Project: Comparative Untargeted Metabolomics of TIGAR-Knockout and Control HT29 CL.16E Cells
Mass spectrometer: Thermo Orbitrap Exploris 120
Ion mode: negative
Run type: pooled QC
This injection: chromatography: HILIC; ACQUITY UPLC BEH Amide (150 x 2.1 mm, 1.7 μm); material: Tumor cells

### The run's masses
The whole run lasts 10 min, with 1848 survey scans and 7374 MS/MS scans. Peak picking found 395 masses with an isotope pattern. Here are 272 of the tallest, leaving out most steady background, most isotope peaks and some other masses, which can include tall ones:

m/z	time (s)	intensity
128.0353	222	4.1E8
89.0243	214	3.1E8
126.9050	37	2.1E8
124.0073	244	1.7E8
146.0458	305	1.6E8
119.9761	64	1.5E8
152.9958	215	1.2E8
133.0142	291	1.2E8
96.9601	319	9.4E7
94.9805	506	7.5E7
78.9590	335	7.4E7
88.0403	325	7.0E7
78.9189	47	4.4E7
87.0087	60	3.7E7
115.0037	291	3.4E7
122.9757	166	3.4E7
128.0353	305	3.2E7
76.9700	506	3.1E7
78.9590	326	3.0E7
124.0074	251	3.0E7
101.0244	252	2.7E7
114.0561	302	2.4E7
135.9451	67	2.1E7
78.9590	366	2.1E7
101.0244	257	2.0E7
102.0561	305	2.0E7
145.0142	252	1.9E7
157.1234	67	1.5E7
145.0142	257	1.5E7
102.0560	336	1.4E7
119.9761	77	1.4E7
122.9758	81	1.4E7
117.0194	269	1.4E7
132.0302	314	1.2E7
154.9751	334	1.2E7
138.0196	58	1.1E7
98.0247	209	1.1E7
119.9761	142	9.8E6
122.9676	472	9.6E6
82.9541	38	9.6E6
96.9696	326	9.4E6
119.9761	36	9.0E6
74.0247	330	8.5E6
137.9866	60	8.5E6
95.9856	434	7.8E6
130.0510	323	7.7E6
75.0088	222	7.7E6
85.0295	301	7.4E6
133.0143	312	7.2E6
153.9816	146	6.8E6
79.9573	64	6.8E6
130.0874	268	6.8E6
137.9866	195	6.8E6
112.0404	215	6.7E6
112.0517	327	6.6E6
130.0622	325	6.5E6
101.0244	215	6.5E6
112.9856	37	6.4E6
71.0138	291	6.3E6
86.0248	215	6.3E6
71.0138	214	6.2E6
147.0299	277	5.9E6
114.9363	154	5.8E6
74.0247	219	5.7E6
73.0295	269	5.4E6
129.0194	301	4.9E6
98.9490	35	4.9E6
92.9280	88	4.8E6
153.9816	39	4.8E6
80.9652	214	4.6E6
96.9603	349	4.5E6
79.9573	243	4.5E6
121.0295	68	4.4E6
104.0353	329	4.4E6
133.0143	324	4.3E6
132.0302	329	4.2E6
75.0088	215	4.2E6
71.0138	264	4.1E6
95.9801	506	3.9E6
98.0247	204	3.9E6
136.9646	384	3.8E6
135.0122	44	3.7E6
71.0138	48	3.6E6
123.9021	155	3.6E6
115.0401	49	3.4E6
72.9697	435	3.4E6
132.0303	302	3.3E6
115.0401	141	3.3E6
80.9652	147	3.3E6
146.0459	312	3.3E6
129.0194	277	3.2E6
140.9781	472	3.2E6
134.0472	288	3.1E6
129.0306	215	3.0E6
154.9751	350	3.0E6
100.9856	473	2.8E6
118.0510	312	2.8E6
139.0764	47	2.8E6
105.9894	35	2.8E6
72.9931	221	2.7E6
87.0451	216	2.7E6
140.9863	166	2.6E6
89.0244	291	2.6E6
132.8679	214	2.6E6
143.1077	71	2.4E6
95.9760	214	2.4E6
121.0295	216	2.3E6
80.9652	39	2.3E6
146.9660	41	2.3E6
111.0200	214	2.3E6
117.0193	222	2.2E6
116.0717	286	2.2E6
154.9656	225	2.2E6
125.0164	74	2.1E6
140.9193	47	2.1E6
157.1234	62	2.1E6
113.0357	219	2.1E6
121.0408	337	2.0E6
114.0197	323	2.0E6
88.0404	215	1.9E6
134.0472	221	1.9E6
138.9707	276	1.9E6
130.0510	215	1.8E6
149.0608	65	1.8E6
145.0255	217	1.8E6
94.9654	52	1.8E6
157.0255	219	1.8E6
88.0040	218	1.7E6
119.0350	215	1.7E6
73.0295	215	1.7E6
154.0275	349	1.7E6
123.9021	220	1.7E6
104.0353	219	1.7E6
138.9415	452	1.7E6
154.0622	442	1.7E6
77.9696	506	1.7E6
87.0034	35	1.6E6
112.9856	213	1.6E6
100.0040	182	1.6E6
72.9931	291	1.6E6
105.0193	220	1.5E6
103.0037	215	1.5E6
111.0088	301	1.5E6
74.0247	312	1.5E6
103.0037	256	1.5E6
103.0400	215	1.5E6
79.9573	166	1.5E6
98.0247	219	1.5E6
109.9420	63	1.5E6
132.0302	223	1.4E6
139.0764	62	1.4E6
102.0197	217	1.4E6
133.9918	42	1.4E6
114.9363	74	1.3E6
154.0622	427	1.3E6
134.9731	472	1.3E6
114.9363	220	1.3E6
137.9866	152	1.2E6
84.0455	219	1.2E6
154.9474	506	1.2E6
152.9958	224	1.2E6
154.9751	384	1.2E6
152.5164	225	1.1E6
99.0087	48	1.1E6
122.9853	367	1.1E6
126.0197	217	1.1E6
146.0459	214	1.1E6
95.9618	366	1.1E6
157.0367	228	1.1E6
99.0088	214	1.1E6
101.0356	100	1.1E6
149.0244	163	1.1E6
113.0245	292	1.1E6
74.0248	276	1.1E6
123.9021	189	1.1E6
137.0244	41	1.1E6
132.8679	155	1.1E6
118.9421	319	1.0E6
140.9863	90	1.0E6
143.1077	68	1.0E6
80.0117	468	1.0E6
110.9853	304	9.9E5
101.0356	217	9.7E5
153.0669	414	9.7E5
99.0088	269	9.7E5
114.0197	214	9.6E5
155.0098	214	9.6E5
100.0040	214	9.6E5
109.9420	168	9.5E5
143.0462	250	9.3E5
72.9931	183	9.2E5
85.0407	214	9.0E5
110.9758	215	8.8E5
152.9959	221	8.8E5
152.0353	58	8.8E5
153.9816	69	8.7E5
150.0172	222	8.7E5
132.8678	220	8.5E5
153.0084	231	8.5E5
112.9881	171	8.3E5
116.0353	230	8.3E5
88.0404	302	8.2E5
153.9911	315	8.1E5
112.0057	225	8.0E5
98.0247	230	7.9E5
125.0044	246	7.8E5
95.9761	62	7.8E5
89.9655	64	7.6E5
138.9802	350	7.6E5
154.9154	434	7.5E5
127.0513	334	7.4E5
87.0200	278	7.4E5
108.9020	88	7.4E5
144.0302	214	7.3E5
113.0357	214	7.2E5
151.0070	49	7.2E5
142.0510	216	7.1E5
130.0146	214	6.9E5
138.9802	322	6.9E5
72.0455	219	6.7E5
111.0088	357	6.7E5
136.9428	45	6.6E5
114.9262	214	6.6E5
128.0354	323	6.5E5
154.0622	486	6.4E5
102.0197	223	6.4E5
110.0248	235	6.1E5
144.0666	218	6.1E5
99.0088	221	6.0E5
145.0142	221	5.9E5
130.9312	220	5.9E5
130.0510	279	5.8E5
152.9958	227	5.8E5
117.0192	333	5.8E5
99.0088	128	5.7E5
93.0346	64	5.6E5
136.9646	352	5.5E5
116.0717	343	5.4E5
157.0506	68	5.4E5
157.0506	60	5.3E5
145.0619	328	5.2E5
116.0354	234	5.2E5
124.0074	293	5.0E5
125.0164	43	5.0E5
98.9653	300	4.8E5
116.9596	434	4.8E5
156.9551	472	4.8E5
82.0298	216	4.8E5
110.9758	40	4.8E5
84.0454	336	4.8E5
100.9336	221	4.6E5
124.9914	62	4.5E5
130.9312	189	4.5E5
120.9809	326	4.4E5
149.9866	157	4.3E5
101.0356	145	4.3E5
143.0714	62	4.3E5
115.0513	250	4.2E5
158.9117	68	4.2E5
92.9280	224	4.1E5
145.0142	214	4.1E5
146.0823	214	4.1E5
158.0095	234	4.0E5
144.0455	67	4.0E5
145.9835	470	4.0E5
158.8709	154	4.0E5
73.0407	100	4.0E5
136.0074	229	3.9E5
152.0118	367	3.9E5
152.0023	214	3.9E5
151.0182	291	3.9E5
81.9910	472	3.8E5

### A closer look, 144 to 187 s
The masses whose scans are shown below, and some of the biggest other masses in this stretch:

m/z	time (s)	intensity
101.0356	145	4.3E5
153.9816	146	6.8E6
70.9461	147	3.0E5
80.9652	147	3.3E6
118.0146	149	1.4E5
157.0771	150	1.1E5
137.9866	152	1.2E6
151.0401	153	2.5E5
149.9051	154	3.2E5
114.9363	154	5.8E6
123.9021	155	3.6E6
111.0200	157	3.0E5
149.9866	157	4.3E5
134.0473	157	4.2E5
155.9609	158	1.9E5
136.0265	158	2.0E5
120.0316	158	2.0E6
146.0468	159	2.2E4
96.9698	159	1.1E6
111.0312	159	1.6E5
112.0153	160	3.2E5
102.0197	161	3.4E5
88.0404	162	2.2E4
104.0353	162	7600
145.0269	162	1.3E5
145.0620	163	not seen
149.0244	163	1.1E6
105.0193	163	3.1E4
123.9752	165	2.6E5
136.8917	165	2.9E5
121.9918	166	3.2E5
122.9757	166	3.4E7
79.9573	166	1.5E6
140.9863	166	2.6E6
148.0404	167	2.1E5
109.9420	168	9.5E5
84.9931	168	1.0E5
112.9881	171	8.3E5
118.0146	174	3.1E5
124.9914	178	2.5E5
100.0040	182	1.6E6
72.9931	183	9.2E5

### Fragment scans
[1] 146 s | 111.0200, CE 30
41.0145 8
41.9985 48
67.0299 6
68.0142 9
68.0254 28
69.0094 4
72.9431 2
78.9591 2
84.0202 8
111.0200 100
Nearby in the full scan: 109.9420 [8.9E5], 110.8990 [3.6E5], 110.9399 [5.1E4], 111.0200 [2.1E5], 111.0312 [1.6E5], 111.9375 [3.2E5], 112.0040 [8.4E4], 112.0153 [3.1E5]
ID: Likely formula C4H4N2O2 ([M-H]-, ion C4H3N2O2-). (p = 1.00).
Ranked candidates for C4H4N2O2 [M-H]-:
  Uracil, O=c1cc[nH]c(=O)[nH]1: 19%
  4-hydroxy-1H-pyrimidin-6-one, O=c1cc(O)nc[nH]1: 11%
  none of these: 70%
Peak assignments:
  111.0200: C4H3N2O2- (precursor)
  69.0094: C2HN2O- (C2H2O lost)
  68.0142: C3H2NO- (HNCO lost)
  67.0299: C3H3N2- (CO2 lost)
  41.9985: CNO- (C3H3NO lost)

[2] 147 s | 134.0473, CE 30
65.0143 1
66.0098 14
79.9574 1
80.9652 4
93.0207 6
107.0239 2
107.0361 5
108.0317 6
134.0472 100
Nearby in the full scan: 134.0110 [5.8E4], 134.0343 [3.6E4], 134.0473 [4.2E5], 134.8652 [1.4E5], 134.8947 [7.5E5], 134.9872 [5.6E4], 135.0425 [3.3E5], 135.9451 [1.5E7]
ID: Likely formula C5H5N5 ([M-H]-, ion C5H4N5-). (p = 0.98).
Peak assignments:
  134.0472: C5H4N5- (precursor)
  107.0361: C4H3N4- (HCN lost)
  65.0143: C3HN2- (C2H3N3 lost)

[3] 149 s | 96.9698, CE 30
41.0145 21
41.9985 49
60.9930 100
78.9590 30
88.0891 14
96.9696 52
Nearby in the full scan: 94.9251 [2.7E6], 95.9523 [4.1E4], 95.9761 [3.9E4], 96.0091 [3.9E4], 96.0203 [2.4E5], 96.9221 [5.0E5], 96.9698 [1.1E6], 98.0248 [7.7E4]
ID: The ion is CH2ClO3-. (p = 0.93).
Ranked candidates:
  chloromethanetriol, OC(O)(O)Cl as [M-H]-: 34%
  Carbonic acid, O=C(O)O as [M+Cl]-: 15%
  none of these: 51%
Peak assignments:
  96.9696: CH2ClO3- (precursor)
  78.9590: CClO2- (H2O lost)
  60.9930: CHO3- (HCl lost)

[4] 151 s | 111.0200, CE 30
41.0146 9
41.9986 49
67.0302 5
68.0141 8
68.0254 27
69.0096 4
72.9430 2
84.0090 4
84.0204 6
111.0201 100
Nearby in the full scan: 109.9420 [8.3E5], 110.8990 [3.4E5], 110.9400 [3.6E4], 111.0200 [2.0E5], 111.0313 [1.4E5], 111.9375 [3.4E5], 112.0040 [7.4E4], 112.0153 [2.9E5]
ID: Likely formula C4H4N2O2 ([M-H]-, ion C4H3N2O2-). (p = 1.00).
Ranked candidates for C4H4N2O2 [M-H]-:
  Uracil, O=c1cc[nH]c(=O)[nH]1: 19%
  4-hydroxy-1H-pyrimidin-6-one, O=c1cc(O)nc[nH]1: 11%
  none of these: 70%
Peak assignments:
  111.0201: C4H3N2O2- (precursor)
  84.0090: C3H2NO2- (HCN lost)
  69.0096: C2HN2O- (C2H2O lost)
  68.0141: C3H2NO- (HNCO lost)
  67.0302: C3H3N2- (CO2 lost)
  41.9986: CNO- (C3H3NO lost)

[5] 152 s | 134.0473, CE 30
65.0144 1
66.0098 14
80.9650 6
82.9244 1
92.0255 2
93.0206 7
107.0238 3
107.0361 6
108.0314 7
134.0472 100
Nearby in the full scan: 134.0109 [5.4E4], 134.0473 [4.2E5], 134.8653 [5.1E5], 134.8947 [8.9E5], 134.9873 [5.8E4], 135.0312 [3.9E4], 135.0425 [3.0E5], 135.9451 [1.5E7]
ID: Likely formula C5H5N5 ([M-H]-, ion C5H4N5-). (p = 0.98).
Peak assignments:
  134.0472: C5H4N5- (precursor)
  107.0361: C4H3N4- (HCN lost)
  92.0255: C4H2N3- (CH2N2 lost)
  65.0144: C3HN2- (C2H3N3 lost)

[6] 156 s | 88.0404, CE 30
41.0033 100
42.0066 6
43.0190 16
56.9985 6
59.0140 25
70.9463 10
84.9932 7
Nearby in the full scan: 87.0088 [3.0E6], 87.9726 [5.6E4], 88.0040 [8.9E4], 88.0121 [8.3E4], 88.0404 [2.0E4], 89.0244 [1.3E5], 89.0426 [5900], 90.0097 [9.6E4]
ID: Small ions: 59.0140 C2H3O2-, 56.9985 C2HO2-, 43.0190 C2H3O-, 41.0033 C2HO-. The spectrum may be mixed.

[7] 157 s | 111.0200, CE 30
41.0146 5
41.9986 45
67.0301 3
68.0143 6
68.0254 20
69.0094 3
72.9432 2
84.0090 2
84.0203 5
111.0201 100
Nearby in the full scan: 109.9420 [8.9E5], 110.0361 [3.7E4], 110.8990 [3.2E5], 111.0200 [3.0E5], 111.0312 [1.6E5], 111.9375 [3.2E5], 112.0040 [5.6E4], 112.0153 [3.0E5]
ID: Likely formula C4H4N2O2 ([M-H]-, ion C4H3N2O2-). (p = 1.00).
Ranked candidates for C4H4N2O2 [M-H]-:
  Uracil, O=c1cc[nH]c(=O)[nH]1: 19%
  4-hydroxy-1H-pyrimidin-6-one, O=c1cc(O)nc[nH]1: 11%
  none of these: 70%
Peak assignments:
  111.0201: C4H3N2O2- (precursor)
  84.0090: C3H2NO2- (HCN lost)
  69.0094: C2HN2O- (C2H2O lost)
  68.0143: C3H2NO- (HNCO lost)
  67.0301: C3H3N2- (CO2 lost)
  41.9986: CNO- (C3H3NO lost)

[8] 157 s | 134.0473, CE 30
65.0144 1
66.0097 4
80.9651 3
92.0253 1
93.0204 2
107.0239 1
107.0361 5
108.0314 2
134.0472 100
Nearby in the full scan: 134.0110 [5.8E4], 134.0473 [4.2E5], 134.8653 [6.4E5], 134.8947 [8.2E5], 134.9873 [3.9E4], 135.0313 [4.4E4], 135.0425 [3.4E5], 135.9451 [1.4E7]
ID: Likely formula C5H5N5 ([M-H]-, ion C5H4N5-). (p = 0.98).
Peak assignments:
  134.0472: C5H4N5- (precursor)
  107.0361: C4H3N4- (HCN lost)
  92.0253: C4H2N3- (CH2N2 lost)
  65.0144: C3HN2- (C2H3N3 lost)

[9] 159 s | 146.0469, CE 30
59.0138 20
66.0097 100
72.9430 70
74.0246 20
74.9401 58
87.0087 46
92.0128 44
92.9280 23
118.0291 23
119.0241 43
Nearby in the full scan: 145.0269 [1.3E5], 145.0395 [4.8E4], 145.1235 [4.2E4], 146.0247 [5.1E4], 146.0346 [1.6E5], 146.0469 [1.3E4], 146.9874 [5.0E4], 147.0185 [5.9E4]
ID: Small ions: 87.0087 C3H3O3-, 74.0246 C2H4NO2-, 59.0138 C2H3O2-. Commonly read as 74.0246 (glycinate), though other structures fit. The spectrum may be mixed.

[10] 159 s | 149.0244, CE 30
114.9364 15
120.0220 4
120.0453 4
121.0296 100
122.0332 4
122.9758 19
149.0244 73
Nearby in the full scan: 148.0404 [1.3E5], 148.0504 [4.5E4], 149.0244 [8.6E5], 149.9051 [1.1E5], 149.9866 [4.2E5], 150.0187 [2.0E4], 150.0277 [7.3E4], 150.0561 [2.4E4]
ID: The ion is C8H5O3-. (p = 1.00).
Peak assignments:
  149.0244: C8H5O3- (precursor)
  121.0296: C7H5O2- (CO lost)

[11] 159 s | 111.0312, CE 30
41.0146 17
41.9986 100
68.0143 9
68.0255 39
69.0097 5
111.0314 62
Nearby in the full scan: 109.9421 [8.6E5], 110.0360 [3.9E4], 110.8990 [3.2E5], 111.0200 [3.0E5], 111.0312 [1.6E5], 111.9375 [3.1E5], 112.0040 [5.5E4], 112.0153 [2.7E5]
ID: The ion is C3H3N4O-. (p = 1.00).
Peak assignments:
  111.0314: C3H3N4O- (precursor)
  69.0097: C2HN2O- (CH2N2 lost)
  41.9986: CNO- (C2H3N3 lost)

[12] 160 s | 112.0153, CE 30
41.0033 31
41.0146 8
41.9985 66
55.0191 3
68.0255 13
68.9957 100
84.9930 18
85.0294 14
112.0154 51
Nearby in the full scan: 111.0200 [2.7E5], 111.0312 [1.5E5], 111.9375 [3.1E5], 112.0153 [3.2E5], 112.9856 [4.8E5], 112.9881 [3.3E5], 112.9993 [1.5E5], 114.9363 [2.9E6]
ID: Likely formula C3H3N3O2 ([M-H]-, ion C3H2N3O2-). The spectrum may be mixed.

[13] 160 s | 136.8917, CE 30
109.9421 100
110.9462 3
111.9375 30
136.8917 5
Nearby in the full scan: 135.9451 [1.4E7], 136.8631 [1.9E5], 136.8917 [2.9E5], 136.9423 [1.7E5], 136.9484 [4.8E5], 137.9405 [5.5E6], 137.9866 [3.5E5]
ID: Likely inorganic or metal-containing ion. (p = 0.80) The spectrum may be mixed.

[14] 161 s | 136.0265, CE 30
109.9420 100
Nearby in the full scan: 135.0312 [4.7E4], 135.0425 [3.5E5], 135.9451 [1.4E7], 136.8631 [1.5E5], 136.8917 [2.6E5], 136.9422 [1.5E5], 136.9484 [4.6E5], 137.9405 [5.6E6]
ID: Likely formula C4H3N5O ([M-H]-, ion C4H2N5O-). The spectrum may be mixed.

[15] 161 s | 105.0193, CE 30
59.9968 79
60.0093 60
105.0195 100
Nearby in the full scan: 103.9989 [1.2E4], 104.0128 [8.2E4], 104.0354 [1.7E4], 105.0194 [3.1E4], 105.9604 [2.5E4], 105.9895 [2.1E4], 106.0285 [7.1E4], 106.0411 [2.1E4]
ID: The ion is C3H5O4-. A better scan would help confirm this.

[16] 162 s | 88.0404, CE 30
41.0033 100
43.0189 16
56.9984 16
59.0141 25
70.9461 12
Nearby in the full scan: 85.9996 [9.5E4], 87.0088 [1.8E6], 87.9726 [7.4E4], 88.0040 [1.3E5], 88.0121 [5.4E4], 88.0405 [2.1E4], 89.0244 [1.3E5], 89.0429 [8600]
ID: Small ions: 59.0141 C2H3O2-, 56.9984 C2HO2-, 43.0189 C2H3O-, 41.0033 C2HO-. The spectrum may be mixed.

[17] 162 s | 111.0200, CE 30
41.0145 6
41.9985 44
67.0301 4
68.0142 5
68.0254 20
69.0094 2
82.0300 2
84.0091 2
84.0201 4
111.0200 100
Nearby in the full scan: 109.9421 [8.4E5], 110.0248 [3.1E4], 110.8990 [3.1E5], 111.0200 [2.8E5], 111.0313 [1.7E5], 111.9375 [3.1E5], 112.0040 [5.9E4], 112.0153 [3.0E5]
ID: Likely formula C4H4N2O2 ([M-H]-, ion C4H3N2O2-). (p = 1.00).
Ranked candidates for C4H4N2O2 [M-H]-:
  Uracil, O=c1cc[nH]c(=O)[nH]1: 19%
  4-hydroxy-1H-pyrimidin-6-one, O=c1cc(O)nc[nH]1: 11%
  none of these: 70%
Peak assignments:
  111.0200: C4H3N2O2- (precursor)
  84.0091: C3H2NO2- (HCN lost)
  69.0094: C2HN2O- (C2H2O lost)
  68.0142: C3H2NO- (HNCO lost)
  67.0301: C3H3N2- (CO2 lost)
  41.9985: CNO- (C3H3NO lost)

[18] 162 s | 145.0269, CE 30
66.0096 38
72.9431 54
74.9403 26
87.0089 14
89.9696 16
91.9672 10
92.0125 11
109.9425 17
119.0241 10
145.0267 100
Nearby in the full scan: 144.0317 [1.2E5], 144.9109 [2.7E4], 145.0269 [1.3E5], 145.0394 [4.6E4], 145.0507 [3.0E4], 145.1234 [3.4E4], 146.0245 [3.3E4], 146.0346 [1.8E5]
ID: Tentative composition C5HN6-. The spectrum may be mixed.

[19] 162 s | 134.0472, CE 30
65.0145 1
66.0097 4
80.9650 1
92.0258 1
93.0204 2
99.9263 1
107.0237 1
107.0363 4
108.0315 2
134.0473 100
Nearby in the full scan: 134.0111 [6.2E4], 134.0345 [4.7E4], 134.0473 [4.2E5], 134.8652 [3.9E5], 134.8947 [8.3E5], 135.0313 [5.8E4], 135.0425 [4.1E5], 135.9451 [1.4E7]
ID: Likely formula C5H5N5 ([M-H]-, ion C5H4N5-). (p = 0.98).
Peak assignments:
  134.0473: C5H4N5- (precursor)
  107.0363: C4H3N4- (HCN lost)
  92.0258: C4H2N3- (CH2N2 lost)
  65.0145: C3HN2- (C2H3N3 lost)

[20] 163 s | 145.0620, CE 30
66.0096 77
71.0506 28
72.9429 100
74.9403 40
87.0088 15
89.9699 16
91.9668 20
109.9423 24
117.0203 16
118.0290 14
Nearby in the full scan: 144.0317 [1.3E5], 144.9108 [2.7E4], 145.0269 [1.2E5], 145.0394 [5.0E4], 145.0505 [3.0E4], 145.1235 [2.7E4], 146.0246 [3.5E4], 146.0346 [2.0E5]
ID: Small ions: 87.0088 C3H3O3-, 71.0506 C4H7O-.

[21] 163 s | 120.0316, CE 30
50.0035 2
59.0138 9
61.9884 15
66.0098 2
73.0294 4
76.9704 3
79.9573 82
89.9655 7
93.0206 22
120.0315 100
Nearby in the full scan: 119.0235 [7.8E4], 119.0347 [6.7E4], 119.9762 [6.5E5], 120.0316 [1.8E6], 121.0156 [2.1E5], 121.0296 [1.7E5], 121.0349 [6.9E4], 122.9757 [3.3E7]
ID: Tentative composition C4H2N5-.

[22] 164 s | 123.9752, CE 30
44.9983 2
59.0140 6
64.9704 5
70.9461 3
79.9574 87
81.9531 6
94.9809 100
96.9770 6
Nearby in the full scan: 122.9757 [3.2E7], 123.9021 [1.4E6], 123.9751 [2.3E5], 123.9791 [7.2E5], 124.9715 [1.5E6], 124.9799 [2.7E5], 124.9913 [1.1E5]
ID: Likely inorganic or metal-containing ion. (p = 0.80) The spectrum may be mixed.

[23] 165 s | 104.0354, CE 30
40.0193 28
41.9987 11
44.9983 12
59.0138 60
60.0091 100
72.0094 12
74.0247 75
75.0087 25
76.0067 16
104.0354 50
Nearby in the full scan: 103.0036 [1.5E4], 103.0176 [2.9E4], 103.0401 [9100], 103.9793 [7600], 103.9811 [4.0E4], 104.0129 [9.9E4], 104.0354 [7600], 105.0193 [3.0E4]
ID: Likely formula C3H7NO3 ([M-H]-, ion C3H6NO3-). (p = 0.97).
Peak assignments:
  104.0354: C3H6NO3- (precursor)
  75.0087: C2H3O3- (CH3N lost)
  74.0247: C2H4NO2- (CH2O lost)
  72.0094: C2H2NO2- (CH4O lost)
  60.0091: CH2NO2- (C2H4O lost)
  59.0138: C2H3O2- (CH3NO lost)
  44.9983: CHO2- (C2H5NO lost)
  41.9987: CNO- (C2H6O2 lost)
  40.0193: C2H2N- (CH2O2 + H2O lost)

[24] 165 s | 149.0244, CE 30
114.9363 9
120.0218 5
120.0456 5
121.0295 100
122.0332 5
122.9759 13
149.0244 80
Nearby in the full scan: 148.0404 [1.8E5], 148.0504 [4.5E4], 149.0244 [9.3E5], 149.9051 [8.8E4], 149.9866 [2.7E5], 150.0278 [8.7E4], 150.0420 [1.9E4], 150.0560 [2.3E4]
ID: The ion is C8H5O3-. (p = 1.00).
Peak assignments:
  149.0244: C8H5O3- (precursor)
  121.0295: C7H5O2- (CO lost)

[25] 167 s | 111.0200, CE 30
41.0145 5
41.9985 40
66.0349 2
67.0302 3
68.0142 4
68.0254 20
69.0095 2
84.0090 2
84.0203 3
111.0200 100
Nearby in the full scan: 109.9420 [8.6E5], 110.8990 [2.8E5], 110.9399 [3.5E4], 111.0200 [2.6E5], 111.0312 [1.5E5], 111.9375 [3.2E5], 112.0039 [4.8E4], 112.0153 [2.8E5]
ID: Likely formula C4H4N2O2 ([M-H]-, ion C4H3N2O2-). (p = 1.00).
Ranked candidates for C4H4N2O2 [M-H]-:
  Uracil, O=c1cc[nH]c(=O)[nH]1: 10%
  4-hydroxy-1H-pyrimidin-6-one, O=c1cc(O)nc[nH]1: 10%
  none of these: 80%
Peak assignments:
  111.0200: C4H3N2O2- (precursor)
  84.0090: C3H2NO2- (HCN lost)
  69.0095: C2HN2O- (C2H2O lost)
  68.0142: C3H2NO- (HNCO lost)
  67.0302: C3H3N2- (CO2 lost)
  41.9985: CNO- (C3H3NO lost)

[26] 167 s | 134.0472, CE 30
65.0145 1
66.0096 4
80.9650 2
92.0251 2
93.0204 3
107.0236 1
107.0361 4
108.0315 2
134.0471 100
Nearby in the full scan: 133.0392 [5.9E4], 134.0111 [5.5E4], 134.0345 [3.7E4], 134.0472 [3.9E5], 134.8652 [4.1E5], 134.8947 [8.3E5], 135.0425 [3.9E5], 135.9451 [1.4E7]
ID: Likely formula C5H5N5 ([M-H]-, ion C5H4N5-). (p = 0.98).
Peak assignments:
  134.0471: C5H4N5- (precursor)
  107.0361: C4H3N4- (HCN lost)
  92.0251: C4H2N3- (CH2N2 lost)
  65.0145: C3HN2- (C2H3N3 lost)

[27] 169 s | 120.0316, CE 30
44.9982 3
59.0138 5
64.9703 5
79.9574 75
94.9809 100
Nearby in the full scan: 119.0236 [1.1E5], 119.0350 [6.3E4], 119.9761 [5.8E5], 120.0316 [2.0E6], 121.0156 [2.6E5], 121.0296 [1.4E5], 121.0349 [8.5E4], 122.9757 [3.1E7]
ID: The ion is C4H2N5-. A better scan would help confirm this. Much of the strong signal is not assigned to this ion.

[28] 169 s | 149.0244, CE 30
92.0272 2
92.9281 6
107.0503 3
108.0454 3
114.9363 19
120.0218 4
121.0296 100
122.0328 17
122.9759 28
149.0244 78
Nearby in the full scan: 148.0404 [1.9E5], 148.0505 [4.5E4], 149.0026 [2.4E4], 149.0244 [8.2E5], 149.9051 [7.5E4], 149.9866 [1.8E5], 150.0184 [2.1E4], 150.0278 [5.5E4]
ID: The ion is C8H5O3-. (p = 1.00).
Peak assignments:
  149.0244: C8H5O3- (precursor)
  121.0296: C7H5O2- (CO lost)

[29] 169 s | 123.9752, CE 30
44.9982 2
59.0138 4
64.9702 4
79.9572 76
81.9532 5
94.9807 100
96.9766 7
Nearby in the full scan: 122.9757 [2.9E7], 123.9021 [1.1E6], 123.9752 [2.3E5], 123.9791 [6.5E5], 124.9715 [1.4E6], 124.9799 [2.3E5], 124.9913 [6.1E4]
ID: Likely inorganic or metal-containing ion. (p = 0.80) The spectrum may be mixed.

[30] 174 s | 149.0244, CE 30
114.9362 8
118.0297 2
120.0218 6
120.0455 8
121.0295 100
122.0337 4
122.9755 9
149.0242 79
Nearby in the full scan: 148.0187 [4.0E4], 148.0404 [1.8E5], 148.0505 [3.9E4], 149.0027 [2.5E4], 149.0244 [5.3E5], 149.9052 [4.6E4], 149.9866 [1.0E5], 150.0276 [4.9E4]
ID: The ion is C8H5O3-. (p = 1.00).
Peak assignments:
  149.0242: C8H5O3- (precursor)
  121.0295: C7H5O2- (CO lost)

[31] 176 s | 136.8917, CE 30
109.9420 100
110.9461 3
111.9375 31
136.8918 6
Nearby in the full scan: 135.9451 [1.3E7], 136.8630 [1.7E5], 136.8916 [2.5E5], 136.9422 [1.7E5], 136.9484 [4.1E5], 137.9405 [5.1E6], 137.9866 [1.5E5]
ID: Likely inorganic or metal-containing ion. (p = 0.80) The spectrum may be mixed.

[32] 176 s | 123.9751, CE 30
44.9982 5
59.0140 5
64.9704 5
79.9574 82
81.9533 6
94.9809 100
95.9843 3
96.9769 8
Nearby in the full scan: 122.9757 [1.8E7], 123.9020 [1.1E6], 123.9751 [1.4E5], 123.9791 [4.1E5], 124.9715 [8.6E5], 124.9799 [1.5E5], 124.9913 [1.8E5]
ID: Likely inorganic or metal-containing ion. (p = 0.80) The spectrum may be mixed.

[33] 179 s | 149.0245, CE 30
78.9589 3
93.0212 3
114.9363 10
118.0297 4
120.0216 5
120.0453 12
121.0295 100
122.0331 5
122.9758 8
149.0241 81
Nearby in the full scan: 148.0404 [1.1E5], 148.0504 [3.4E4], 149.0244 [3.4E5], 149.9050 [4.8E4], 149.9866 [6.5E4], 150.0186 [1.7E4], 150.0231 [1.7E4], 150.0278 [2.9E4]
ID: The ion is C8H5O3-. (p = 1.00).
Peak assignments:
  149.0241: C8H5O3- (precursor)
  121.0295: C7H5O2- (CO lost)

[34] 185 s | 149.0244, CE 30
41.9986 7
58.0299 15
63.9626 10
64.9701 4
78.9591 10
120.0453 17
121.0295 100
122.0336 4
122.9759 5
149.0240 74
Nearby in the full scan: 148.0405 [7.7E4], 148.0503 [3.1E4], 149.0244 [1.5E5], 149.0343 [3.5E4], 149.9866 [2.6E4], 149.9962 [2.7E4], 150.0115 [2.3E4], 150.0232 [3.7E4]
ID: The ion is C8H5O3-. (p = 1.00).
Peak assignments:
  149.0240: C8H5O3- (precursor)
  121.0295: C7H5O2- (CO lost)

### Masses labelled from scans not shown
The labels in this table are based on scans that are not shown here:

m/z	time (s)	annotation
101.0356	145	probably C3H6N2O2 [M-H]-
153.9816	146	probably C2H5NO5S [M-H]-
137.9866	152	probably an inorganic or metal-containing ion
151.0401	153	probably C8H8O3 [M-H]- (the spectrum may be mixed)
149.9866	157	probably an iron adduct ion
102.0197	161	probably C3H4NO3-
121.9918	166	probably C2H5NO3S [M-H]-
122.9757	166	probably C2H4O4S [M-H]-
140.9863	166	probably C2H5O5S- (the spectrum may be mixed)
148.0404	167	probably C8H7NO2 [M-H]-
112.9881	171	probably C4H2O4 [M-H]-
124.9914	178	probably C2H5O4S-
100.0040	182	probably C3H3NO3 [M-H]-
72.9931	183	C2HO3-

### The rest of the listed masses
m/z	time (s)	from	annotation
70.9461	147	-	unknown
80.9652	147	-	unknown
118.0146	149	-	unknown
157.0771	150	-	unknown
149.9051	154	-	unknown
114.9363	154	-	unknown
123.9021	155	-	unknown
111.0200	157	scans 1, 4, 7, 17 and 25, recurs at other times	probably C4H4N2O2 [M-H]- (perhaps background, or a peak's tail)
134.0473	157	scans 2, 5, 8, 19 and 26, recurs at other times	probably C5H5N5 [M-H]- (perhaps background, or a peak's tail)
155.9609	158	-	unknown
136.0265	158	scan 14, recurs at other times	probably C4H3N5O [M-H]- (the spectrum may be mixed) (perhaps background, or a peak's tail)
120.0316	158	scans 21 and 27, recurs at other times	tentatively C4H2N5- (perhaps background, or a peak's tail)
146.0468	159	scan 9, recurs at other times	unknown (perhaps background, or a peak's tail)
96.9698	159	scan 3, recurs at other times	CH2ClO3- (perhaps background, or a peak's tail)
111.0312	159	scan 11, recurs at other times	C3H3N4O- (perhaps background, or a peak's tail)
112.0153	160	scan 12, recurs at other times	probably C3H3N3O2 [M-H]- (the spectrum may be mixed) (perhaps background, or a peak's tail)
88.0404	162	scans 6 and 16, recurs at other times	unknown (perhaps background, or a peak's tail)
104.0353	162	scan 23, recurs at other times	probably C3H7NO3 [M-H]- (perhaps background, or a peak's tail)
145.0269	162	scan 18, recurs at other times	tentatively C5HN6- (the spectrum may be mixed) (perhaps background, or a peak's tail)
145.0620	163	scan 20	unknown
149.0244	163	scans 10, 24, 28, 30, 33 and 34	C8H5O3-
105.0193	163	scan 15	probably C3H5O4-
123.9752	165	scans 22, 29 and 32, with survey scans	probably an isotope peak of 122.9757
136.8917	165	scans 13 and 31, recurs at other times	probably an inorganic or metal-containing ion (perhaps background, or a peak's tail)
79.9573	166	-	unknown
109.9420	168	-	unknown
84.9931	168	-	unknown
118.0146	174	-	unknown